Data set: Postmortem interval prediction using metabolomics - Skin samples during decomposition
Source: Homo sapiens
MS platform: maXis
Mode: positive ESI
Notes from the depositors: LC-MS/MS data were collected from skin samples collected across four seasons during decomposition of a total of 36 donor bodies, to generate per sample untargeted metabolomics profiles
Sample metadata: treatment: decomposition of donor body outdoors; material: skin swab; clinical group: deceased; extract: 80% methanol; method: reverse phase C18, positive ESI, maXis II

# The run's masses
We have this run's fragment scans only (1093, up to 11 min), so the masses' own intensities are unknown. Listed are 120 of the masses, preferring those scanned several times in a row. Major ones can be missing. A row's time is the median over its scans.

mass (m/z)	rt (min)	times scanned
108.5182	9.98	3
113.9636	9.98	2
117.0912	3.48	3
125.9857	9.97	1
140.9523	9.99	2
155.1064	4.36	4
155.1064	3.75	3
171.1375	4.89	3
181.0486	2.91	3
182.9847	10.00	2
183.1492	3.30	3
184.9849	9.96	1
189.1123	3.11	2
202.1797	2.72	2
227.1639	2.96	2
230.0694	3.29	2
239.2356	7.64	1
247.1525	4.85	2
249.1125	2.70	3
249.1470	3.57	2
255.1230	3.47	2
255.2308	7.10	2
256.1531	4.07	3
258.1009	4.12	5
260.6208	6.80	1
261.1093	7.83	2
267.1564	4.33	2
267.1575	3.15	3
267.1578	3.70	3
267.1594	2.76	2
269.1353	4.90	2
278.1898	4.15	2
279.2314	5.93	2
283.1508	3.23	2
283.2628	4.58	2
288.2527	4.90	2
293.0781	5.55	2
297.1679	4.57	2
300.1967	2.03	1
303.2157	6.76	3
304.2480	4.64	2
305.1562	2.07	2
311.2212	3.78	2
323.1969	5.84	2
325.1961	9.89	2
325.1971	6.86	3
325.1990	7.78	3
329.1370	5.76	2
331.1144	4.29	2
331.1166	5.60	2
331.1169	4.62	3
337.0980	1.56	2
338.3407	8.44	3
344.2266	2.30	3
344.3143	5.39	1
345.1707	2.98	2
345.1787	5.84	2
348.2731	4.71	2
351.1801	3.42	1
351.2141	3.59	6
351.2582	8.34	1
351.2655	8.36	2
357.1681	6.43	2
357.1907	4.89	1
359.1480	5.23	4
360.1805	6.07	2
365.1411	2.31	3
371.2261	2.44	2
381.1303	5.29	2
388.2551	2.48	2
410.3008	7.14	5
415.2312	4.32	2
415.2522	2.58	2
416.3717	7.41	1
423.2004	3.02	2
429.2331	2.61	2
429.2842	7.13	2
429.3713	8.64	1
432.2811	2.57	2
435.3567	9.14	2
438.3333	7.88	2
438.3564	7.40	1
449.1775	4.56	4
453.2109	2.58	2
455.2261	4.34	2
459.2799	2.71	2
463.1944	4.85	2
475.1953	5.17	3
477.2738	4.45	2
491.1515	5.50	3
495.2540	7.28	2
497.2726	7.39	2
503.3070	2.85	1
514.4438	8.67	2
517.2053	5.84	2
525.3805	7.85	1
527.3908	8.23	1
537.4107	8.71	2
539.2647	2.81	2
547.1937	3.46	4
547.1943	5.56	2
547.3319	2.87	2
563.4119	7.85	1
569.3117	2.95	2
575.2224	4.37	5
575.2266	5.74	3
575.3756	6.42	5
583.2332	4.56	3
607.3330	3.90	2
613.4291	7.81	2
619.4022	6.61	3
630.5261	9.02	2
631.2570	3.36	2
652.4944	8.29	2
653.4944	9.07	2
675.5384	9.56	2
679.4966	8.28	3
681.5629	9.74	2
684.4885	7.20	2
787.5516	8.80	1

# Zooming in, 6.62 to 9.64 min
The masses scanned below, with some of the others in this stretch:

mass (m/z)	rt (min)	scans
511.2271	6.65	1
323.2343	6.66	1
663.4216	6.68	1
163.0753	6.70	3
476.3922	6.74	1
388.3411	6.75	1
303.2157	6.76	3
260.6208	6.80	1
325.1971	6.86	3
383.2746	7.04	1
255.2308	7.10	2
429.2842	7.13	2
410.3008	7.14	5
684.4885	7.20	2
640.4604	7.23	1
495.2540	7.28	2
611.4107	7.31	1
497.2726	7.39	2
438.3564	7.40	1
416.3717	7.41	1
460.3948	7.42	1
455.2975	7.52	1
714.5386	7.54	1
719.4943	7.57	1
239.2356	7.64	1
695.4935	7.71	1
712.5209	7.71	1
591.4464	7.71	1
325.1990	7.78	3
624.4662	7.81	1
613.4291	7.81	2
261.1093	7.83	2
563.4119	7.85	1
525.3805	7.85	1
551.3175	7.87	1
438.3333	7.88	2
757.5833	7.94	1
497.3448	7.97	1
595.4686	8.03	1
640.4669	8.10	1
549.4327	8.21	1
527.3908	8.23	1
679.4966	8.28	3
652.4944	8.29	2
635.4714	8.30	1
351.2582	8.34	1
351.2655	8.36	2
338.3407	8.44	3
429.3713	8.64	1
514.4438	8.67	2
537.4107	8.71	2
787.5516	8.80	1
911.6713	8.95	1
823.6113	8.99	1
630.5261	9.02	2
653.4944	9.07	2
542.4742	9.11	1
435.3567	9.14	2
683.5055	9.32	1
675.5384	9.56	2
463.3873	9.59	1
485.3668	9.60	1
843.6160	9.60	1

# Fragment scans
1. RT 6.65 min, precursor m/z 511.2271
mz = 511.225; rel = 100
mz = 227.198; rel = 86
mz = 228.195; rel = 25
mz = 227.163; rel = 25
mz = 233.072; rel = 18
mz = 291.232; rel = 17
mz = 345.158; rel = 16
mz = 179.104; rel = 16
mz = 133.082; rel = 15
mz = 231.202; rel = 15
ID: No annotation.

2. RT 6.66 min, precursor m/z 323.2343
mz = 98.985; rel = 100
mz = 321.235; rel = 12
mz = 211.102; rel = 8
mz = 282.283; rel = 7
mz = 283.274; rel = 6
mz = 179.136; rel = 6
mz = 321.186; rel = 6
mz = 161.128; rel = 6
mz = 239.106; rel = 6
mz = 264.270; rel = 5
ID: Composition C16H36O4P+; not identified further. Class: Organic phosphoric acids and derivatives.
Annotated peaks: 98.985 H4O4P+
Chance of each structure for C16H35O4P [M+H]+: Bis(2-ethylhexyl) phosphate, CCCCC(CC)COP(=O)(O)OCC(CC)CCCC, p=0.22 | not listed, p=0.78

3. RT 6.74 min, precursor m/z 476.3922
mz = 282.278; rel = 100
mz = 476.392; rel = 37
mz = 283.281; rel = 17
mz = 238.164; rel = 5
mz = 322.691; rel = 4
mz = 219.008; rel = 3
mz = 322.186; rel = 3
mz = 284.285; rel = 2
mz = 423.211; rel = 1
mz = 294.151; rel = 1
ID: Formula candidates: C26H54NO6+ 0.51. Under C26H54NO6+: assigned product ions: 282.278 C18H36NO+, 238.164 C10H24NO5+.

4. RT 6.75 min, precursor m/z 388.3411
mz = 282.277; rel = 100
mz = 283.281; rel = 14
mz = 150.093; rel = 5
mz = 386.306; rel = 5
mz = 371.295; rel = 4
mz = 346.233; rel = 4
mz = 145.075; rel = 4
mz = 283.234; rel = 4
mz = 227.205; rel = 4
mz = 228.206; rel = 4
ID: Tentatively the lipid Cer 22:0;O3 (C22H45NO4, [M+H]+).
Annotated peaks: 282.277 C18H36NO+

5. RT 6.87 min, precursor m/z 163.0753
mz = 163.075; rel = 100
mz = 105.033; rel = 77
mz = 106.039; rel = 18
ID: Composition C10H11O2+; not identified further.
Annotated peaks: 163.075 C10H11O2+ precursor | 105.033 C7H5O+ (C3H6O lost)
Chance of each structure: Allyl benzoate, C=CCOC(=O)c1ccccc1 as [M+H]+, p=0.38 | Benzoylacetone, CC(=O)CC(=O)c1ccccc1 as [M+H]+, p=0.11 | 3-hydroxypropyl benzoate, O=C(OCCCO)c1ccccc1 as [M+H-H2O]+, p=0.06 | not listed, p=0.45

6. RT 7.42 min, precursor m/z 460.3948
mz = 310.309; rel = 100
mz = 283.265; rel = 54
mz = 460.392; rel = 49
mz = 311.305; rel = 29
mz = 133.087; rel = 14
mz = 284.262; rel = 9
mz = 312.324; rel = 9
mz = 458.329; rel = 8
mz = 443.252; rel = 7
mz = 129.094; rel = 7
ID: Tentatively CCCCCCCCCCCCCCCCCC(=O)NCCOCCOCCOCCO or a related isomer (C26H53NO5, [M+H]+). Class: Carboxylic acids and derivatives. A better scan would help confirm this.
Annotated peaks: 312.324 C20H42NO+ | 310.309 C20H40NO+ | 283.265 C18H35O2+

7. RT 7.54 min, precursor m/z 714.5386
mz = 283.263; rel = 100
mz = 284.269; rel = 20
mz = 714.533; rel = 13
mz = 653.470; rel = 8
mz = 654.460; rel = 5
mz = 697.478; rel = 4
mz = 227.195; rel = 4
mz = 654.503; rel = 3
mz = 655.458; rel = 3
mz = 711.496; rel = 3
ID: Tentatively CCCCCCCCCCCCCCCC(=O)OCCOCCOCCOCCOCCOCCOCCOCCOCCOCCO or a related isomer (C36H72O12, [M+NH4]+). Class: Fatty Acyls.
Annotated peaks: 714.533 C36H76NO12+ precursor | 283.263 C18H35O2+

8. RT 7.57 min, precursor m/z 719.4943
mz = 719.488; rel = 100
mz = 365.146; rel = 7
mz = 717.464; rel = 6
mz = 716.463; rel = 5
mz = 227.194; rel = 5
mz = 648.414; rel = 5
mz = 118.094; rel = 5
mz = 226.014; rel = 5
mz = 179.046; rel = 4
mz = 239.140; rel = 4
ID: Comes out with scan 7, and the two masses fit one molecule, C36H72O12, as [M+NH4]+ there and [M+Na]+ here. That would make the ion C36H72NaO12+.

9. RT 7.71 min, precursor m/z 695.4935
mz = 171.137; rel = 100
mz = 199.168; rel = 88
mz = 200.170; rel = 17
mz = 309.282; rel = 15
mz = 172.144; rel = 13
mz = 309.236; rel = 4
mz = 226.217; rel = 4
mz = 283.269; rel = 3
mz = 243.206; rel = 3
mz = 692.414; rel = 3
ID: Composition C36H71O12+; not identified further. Another ion of the same compound would help confirm this.
Annotated peaks: 309.282 C20H37O2+ | 199.168 C12H23O2+ | 171.137 C10H19O2+

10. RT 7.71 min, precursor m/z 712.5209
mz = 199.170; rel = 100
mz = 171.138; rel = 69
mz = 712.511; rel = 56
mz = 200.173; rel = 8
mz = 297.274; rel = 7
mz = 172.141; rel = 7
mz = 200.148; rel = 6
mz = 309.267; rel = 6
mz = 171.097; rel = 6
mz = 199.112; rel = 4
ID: [M+NH4]+ of C36H70O12; best candidate, uncertain: CCCCCCCCCC(=O)OCCOCCOCCOCCOCCOCCOCCOCCOCCOC(=O)CCCCCCC.
Annotated peaks: 199.170 C12H23O2+ | 199.112 C14H15O+ | 171.138 C10H19O2+
Chance of each structure for C36H70O12 [M+NH4]+: CCCCCCCCCC(=O)OCCOCCOCCOCCOCCOCCOCCOCCOCCOC(=O)CCCCCCC, p=0.61 | CCCCCCCCCC(=O)OCCOCCOCCOCCOCCOCCOCCOCCOCCOC(=O)C(CC)CCCC, p=0.14 | CCCCCCCCCCCC(=O)OCCOCCOCCOCCOCCOCCOCCOCCOCCOC(=O)CCCCC, p=0.03 | not listed, p=0.22

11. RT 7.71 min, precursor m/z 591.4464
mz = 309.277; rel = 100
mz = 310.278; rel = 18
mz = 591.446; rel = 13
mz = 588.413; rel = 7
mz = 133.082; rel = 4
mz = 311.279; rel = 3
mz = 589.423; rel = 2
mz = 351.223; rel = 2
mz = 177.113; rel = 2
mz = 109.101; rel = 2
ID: Likely formula C32H62O9 ([M+H]+, ion C32H63O9+). Class: Fatty Acyls.
Annotated peaks: 591.446 C32H63O9+ precursor | 309.277 C20H37O2+
Chance of each structure for C32H62O9 [M+H]+: CCCCCCCCC=CCCCCCCCC(=O)OCCOCCOCCOCCOCCOCCOCCO (in silico), p=0.18 | not listed, p=0.82

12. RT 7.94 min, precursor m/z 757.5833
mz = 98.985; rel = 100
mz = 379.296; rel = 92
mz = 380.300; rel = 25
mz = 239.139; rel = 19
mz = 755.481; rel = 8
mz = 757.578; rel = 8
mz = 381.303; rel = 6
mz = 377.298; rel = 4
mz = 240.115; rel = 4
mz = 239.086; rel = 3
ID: Composition C40H87O8P2+; not identified further. Class: Organic phosphoric acids and derivatives.
Annotated peaks: 239.139 C10H24O4P+ | 98.985 H4O4P+

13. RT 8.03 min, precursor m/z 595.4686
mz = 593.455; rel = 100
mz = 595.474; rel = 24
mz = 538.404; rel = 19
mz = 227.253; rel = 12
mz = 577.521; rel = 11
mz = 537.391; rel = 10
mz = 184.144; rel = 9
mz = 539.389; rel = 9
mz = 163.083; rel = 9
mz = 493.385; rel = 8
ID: Best ion formula, uncertain: C32H65O9+. The selected precursor is its M+2 isotope peak.

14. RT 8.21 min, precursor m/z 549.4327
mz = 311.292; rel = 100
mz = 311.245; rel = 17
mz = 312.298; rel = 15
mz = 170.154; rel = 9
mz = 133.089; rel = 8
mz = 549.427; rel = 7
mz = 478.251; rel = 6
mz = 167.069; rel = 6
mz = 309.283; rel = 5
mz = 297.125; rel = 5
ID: Best ion formula, uncertain: C30H61O8+. Another ion of the same compound would help confirm this.
Annotated peaks: 311.292 C20H39O2+ | 167.069 C9H11O3+

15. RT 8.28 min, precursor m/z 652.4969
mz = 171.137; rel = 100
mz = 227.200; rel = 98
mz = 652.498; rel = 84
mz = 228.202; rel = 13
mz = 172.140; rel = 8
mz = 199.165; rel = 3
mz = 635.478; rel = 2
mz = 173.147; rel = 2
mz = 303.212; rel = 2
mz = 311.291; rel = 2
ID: Tentatively CCCCCCCCCCCC(=O)OCCOCCOCCOCCOCCOCCOCCOC(=O)CCCCCCC or a related isomer (C34H66O10, [M+NH4]+). Class: Fatty Acyls.
Annotated peaks: 652.498 C34H70NO10+ precursor | 227.200 C14H27O2+ | 171.137 C10H19O2+

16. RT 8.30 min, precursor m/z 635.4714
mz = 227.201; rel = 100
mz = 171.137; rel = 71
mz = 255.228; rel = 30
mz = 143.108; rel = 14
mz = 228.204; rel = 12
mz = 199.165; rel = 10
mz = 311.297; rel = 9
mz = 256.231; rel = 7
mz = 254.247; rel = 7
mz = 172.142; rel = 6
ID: Elutes with scan 15, and the two masses fit one molecule, C34H66O10, as [M+NH4]+ there and [M+H]+ here. That would make the ion C34H67O10+.
Annotated peaks: 311.297 C20H39O2+ | 227.201 C14H27O2+ | 171.137 C10H19O2+ | 143.108 C8H15O2+

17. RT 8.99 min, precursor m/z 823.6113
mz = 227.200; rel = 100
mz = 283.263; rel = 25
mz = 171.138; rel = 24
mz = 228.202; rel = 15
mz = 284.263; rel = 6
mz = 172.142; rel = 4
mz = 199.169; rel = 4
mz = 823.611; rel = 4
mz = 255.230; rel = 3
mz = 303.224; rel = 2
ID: Best ion formula, uncertain: C44H87O13+. Another ion of the same compound would help confirm this.
Annotated peaks: 823.611 C44H87O13+ precursor | 283.263 C18H35O2+ | 227.200 C14H27O2+ | 199.169 C12H23O2+ | 171.138 C10H19O2+

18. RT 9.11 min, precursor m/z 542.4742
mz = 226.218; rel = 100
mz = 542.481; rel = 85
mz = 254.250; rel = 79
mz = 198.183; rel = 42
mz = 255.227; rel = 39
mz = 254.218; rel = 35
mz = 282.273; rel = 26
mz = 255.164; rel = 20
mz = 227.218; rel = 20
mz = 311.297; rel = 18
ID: Best ion formula, uncertain: C32H64NO5+. A better scan would help confirm this.
Annotated peaks: 542.481 C32H64NO5+ precursor | 311.297 C20H39O2+ | 254.250 C16H32NO+ | 226.218 C14H28NO+ | 198.183 C12H24NO+

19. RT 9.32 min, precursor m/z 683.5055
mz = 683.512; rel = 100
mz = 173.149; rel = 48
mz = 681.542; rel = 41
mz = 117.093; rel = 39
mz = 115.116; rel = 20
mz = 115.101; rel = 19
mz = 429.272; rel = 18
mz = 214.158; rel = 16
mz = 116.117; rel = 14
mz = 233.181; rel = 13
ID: Low-mass fragments fit 116.117 C5H14N3+.

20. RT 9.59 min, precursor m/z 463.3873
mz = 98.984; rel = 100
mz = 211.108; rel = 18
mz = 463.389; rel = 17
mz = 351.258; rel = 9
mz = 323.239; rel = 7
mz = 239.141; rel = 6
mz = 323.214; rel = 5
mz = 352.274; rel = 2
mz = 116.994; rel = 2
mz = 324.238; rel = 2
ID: Likely formula C26H55O4P ([M+H]+, ion C26H56O4P+). Class: Organic phosphoric acids and derivatives.
Annotated peaks: 463.389 C26H56O4P+ precursor | 211.108 C8H20O4P+ | 98.984 H4O4P+
Chance of each structure for C26H55O4P [M+H]+: decyl dioctyl phosphate, CCCCCCCCCCOP(=O)(OCCCCCCCC)OCCCCCCCC, p=0.46 | decyl bis(6-methylheptyl) phosphate, CCCCCCCCCCOP(=O)(OCCCCCC(C)C)OCCCCCC(C)C, p=0.08 | bis(2-ethylhexyl) 8-methylnonyl phosphate, CCCCC(CC)COP(=O)(OCCCCCCCC(C)C)OCC(CC)CCCC, p=0.03 | CCCCCCCCCCOP(=O)(OCC(CC)CCCC)OCC(CC)CCCC (in silico), p=0.03 | not listed, p=0.40

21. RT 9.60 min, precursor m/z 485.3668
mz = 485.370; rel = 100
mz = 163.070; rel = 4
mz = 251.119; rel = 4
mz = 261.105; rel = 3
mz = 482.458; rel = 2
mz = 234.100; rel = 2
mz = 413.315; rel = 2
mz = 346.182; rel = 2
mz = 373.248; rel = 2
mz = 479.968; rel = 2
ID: Appears at about the same time as scan 20, and the two masses fit one molecule, C26H55O4P, as [M+H]+ there and [M+Na]+ here. So this ion is probably C26H55NaO4P+.

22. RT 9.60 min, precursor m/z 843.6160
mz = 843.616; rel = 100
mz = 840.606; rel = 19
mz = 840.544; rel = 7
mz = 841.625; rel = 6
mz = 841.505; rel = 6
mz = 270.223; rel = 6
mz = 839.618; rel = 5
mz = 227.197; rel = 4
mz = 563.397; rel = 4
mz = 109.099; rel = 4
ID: Unassigned.

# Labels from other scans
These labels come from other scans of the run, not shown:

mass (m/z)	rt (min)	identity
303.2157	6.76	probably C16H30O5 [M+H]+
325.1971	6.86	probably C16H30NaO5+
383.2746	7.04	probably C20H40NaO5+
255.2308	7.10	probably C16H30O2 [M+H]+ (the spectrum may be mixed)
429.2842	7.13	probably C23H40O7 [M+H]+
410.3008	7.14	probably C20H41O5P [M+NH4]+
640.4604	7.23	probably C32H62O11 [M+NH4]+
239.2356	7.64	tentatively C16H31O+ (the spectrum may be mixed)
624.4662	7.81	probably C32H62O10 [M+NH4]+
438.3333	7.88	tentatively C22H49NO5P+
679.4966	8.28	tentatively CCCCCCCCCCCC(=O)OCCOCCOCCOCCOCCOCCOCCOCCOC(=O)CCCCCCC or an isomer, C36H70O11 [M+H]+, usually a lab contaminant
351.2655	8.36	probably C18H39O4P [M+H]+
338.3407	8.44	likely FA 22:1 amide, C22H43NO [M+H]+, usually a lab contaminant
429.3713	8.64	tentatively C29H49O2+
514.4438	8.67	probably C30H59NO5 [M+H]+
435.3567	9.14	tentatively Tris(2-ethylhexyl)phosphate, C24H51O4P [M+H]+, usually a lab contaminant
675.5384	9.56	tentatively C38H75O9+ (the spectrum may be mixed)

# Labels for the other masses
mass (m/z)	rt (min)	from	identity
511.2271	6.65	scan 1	unassigned
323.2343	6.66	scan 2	C16H36O4P+
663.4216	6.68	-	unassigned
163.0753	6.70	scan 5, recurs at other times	C10H11O2+ (perhaps background, or a peak's tail)
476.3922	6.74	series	probably an ethoxylated polymer, one of a series with steps of C2H4O
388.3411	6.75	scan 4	tentatively Cer 22:0;O3, C22H45NO4 [M+H]+, though it lies in a PEG-type series
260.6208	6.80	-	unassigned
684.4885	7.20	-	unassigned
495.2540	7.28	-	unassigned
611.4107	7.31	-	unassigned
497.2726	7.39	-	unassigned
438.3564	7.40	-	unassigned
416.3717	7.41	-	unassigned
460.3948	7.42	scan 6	tentatively CCCCCCCCCCCCCCCCCC(=O)NCCOCCOCCOCCO or an isomer, C26H53NO5 [M+H]+, usually a lab contaminant
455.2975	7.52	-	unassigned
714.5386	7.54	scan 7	tentatively CCCCCCCCCCCCCCCC(=O)OCCOCCOCCOCCOCCOCCOCCOCCOCCOCCO or an isomer, C36H72O12 [M+NH4]+, usually a lab contaminant
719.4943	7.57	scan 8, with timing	probably [M+Na]+ of the molecule that gives 714.5386 (C36H72O12), usually a lab contaminant
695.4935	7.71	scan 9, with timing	probably [M+H]+ of the molecule that gives 712.5209 (C36H70O12), usually a lab contaminant
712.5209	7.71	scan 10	tentatively CCCCCCCCCC(=O)OCCOCCOCCOCCOCCOCCOCCOCCOCCOC(=O)CCCCCCC, C36H70O12 [M+NH4]+, usually a lab contaminant
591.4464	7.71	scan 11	probably C32H62O9 [M+H]+
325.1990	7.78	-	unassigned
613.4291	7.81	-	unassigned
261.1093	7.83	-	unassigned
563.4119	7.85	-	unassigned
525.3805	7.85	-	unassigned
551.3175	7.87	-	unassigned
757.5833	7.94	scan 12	C40H87O8P2+
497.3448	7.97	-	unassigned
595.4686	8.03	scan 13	perhaps an isotope peak of C32H65O9+
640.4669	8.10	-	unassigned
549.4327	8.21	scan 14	tentatively C30H61O8+
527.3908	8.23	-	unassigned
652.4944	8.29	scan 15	tentatively CCCCCCCCCCCC(=O)OCCOCCOCCOCCOCCOCCOCCOC(=O)CCCCCCC or an isomer, C34H66O10 [M+NH4]+, usually a lab contaminant
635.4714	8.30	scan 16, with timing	probably [M+H]+ of the molecule that gives 652.4944 (C34H66O10), usually a lab contaminant
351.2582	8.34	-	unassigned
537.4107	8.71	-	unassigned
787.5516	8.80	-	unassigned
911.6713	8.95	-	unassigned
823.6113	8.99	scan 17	tentatively C44H87O13+
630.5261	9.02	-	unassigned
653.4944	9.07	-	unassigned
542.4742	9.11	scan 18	tentatively C32H64NO5+
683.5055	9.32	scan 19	unassigned
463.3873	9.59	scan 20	probably C26H55O4P [M+H]+
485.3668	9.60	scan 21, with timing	probably [M+Na]+ of the molecule that gives 463.3873 (C26H55O4P)
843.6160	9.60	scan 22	unassigned

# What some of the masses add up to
- At 7.54 min, 2 masses probably come from one molecule, tentatively CCCCCCCCCCCCCCCC(=O)OCCOCCOCCOCCOCCOCCOCCOCCOCCOCCO or an isomer (C36H72O12), usually a lab contaminant: 714.5386 [M+NH4]+ and 719.4943 [M+Na]+.
- At 7.71 min, 2 masses probably come from one molecule, tentatively CCCCCCCCCC(=O)OCCOCCOCCOCCOCCOCCOCCOCCOCCOC(=O)CCCCCCC (C36H70O12), usually a lab contaminant: 712.5209 [M+NH4]+ and 695.4935 [M+H]+.
- At 8.29 min, 2 masses probably come from one molecule, tentatively CCCCCCCCCCCC(=O)OCCOCCOCCOCCOCCOCCOCCOC(=O)CCCCCCC or an isomer (C34H66O10), usually a lab contaminant: 652.4944 [M+NH4]+ and 635.4714 [M+H]+.
- At 9.59 min, 2 masses probably come from one molecule, C26H55O4P: 463.3873 [M+H]+ and 485.3668 [M+Na]+.